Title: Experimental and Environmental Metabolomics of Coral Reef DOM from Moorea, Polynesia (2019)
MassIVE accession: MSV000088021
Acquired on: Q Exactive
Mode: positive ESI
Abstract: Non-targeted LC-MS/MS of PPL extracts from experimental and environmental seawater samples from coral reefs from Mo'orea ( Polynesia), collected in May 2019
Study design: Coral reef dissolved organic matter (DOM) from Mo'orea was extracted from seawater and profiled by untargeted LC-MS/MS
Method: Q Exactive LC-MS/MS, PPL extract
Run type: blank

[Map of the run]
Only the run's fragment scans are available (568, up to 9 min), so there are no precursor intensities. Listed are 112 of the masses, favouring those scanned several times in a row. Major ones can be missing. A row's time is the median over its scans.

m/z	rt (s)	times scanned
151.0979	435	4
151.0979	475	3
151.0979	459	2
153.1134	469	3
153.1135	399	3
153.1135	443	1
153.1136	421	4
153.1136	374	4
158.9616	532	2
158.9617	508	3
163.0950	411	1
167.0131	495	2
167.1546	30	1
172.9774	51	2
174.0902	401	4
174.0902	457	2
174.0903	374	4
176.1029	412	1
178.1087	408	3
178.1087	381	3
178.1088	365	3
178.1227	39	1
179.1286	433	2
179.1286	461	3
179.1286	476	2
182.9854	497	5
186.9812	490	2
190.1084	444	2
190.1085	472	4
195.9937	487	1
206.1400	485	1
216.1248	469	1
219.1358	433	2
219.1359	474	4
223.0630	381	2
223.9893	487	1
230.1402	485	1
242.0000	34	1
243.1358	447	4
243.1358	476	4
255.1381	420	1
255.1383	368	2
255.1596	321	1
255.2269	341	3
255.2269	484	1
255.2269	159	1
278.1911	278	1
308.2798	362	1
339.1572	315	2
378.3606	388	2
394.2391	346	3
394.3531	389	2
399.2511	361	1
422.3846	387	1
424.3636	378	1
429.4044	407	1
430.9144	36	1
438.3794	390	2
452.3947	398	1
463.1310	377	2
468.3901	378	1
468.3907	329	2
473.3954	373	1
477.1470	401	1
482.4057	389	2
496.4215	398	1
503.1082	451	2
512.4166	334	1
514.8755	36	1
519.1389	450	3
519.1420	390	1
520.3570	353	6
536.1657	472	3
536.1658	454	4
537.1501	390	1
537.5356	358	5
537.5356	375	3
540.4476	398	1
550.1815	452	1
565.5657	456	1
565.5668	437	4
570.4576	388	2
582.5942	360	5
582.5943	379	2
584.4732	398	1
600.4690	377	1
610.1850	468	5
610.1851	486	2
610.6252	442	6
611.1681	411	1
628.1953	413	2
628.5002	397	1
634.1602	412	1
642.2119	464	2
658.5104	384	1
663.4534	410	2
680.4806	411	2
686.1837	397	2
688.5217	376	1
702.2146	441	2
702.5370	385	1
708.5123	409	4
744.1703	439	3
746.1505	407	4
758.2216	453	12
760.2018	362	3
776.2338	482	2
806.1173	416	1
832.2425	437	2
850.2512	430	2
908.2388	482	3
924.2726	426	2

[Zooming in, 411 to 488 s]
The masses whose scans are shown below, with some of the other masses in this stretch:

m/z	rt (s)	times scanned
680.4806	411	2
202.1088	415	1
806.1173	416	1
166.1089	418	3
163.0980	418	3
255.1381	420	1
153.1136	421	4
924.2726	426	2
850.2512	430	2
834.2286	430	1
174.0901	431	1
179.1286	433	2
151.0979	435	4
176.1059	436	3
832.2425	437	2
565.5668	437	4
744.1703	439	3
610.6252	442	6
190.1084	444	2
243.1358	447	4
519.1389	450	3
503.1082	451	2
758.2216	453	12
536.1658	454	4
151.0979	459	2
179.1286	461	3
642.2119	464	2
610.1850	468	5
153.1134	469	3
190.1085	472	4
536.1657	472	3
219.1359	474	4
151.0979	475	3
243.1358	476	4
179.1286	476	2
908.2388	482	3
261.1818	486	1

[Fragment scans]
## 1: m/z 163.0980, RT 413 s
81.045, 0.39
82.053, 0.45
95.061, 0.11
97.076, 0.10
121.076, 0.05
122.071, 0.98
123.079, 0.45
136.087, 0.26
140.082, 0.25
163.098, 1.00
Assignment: Ion formula C8H11N4+; adduct and structure open.
Peaks:
- 81.045 = C4H5N2+ (C4H6N2 lost)
- 95.061 = C5H7N2+ (C3H4N2 lost)
- 97.076 = C5H9N2+ (C3H2N2 lost)
- 121.076 = C7H9N2+ (CH2N2 lost)
- 122.071 = C6H8N3+ (C2H3N lost)
- 123.079 = C6H9N3+•
- 136.087 = C7H10N3+ (HCN lost)
- 163.098 = precursor

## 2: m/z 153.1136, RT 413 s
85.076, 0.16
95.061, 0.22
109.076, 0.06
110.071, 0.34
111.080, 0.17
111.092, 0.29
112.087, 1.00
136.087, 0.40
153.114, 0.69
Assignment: Ion formula C7H13N4+; adduct and structure open.
Peaks:
- 85.076 = C4H9N2+ (C3H4N2 lost)
- 95.061 = C5H7N2+ (C2H6N2 lost)
- 109.076 = C6H9N2+ (CH4N2 lost)
- 110.071 = C5H8N3+ (C2H5N lost)
- 111.092 = C6H11N2+ (CH2N2 lost)
- 112.087 = C5H10N3+ (C2H3N lost)
- 136.087 = C7H10N3+ (NH3 lost)
- 153.114 = precursor

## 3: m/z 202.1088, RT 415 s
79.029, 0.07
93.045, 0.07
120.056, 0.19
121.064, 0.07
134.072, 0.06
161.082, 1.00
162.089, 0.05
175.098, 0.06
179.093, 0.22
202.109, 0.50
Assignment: Ion formula C10H12N5+; adduct and structure open.
Peaks:
- 79.029 = C4H3N2+ (C6H9N3 lost)
- 93.045 = C5H5N2+ (C5H7N3 lost)
- 120.056 = C6H6N3+ (C4H6N2 lost)
- 134.072 = C7H8N3+ (C3H4N2 lost)
- 161.082 = C8H9N4+ (C2H3N lost)
- 175.098 = C9H11N4+ (HCN lost)
- 202.109 = precursor

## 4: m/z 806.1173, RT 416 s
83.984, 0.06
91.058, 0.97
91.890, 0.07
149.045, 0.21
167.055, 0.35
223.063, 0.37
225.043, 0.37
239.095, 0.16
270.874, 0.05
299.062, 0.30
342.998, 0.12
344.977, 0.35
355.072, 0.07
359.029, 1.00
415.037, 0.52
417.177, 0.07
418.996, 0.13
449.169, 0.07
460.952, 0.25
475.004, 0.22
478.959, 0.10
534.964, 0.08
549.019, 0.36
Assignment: Likely siloxane background ion.

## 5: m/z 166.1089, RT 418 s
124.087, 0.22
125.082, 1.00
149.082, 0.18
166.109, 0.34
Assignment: Ion formula C7H12N5+; adduct and structure open.
Peaks:
- 124.087 = C6H10N3+ (CH2N2 lost)
- 125.082 = C5H9N4+ (C2H3N lost)
- 149.082 = C7H9N4+ (NH3 lost)
- 166.109 = precursor

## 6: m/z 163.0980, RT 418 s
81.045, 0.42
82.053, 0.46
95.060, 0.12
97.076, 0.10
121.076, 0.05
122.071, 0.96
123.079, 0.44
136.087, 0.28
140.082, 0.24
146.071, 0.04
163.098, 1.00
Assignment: Ion formula C8H11N4+; adduct and structure open.
Peaks:
- 81.045 = C4H5N2+ (C4H6N2 lost)
- 95.060 = C5H7N2+ (C3H4N2 lost)
- 97.076 = C5H9N2+ (C3H2N2 lost)
- 121.076 = C7H9N2+ (CH2N2 lost)
- 122.071 = C6H8N3+ (C2H3N lost)
- 123.079 = C6H9N3+•
- 136.087 = C7H10N3+ (HCN lost)
- 146.071 = C8H8N3+ (NH3 lost)
- 163.098 = precursor

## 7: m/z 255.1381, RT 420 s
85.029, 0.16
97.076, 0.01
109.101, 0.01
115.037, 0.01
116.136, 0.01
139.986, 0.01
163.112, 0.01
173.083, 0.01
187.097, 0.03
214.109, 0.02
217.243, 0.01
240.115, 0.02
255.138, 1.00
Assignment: Best ion formula, uncertain: C17H19O2+.
Peaks:
- 85.029 = C4H5O2+ (C13H14 lost)
- 109.101 = C8H13+ (C9H6O2 lost)
- 163.112 = C11H15O+ (C6H4O lost)
- 240.115 = C16H16O2+•
- 255.138 = precursor

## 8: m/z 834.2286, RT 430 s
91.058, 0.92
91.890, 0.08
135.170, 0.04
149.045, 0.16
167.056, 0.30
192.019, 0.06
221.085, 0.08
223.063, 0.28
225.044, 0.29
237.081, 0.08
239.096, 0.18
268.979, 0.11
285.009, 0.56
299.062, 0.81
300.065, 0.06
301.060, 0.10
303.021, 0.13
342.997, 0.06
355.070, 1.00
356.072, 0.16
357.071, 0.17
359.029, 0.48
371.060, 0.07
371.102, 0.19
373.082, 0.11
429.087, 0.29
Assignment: Likely siloxane background ion.

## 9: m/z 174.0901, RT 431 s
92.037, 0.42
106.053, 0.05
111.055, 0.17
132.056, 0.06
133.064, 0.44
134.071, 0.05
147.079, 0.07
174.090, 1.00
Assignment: Neutral losses: HCN to 147.079. No confident formula. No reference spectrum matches.

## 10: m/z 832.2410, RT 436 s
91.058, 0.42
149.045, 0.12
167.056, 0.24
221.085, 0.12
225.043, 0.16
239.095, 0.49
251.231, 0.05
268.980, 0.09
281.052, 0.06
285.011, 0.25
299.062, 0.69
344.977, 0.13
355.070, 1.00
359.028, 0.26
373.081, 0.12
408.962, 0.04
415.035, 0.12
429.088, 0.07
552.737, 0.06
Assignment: Likely siloxane background ion.

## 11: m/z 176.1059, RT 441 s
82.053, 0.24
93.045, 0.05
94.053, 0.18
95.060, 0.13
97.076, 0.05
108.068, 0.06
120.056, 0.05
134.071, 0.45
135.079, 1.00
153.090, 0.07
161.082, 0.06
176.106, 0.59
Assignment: Low-mass fragments fit 120.056 C6H6N3+. No confident formula. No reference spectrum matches.

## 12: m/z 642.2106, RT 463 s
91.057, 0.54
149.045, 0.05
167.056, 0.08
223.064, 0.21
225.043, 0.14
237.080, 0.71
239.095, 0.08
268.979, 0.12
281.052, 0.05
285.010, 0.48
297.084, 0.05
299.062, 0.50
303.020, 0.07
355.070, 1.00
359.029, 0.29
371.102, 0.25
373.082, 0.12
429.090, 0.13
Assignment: Likely siloxane background ion.

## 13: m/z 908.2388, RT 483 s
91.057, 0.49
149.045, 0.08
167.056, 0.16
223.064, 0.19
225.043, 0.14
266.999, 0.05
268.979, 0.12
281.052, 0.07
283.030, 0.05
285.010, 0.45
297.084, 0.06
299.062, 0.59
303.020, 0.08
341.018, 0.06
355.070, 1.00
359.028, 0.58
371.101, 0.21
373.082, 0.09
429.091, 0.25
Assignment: Likely siloxane background ion.

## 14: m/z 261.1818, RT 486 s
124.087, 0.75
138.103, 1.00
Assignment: Best ion formula, uncertain: C13H21N6+.
Peaks:
- 124.087 = C6H10N3+ (C7H11N3 lost)
- 138.103 = C7H12N3+ (C6H9N3 lost)

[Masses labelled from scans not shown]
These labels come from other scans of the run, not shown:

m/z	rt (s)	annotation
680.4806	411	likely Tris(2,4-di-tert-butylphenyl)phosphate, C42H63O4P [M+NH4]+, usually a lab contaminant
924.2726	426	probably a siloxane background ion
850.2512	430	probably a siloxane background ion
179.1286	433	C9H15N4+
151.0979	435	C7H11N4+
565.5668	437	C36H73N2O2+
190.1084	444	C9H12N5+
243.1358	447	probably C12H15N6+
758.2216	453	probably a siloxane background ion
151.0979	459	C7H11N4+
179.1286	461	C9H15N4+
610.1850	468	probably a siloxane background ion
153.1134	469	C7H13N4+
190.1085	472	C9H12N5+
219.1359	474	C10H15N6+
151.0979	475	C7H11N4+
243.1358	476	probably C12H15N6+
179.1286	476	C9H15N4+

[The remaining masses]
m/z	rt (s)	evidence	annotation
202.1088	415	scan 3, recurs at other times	C10H12N5+ (perhaps background, or a peak's tail)
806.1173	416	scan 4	probably a siloxane background ion
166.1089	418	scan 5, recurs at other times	C7H12N5+ (perhaps background, or a peak's tail)
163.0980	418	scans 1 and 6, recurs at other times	C8H11N4+ (perhaps background, or a peak's tail)
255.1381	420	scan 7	tentatively C17H19O2+
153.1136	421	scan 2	C7H13N4+
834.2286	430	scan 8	probably a siloxane background ion
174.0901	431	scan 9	unassigned
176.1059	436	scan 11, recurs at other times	unassigned (perhaps background, or a peak's tail)
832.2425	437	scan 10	probably a siloxane background ion
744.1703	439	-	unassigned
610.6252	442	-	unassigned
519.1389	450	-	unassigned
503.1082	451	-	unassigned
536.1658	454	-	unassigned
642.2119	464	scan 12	probably a siloxane background ion
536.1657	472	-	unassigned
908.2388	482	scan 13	probably a siloxane background ion
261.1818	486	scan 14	tentatively C13H21N6+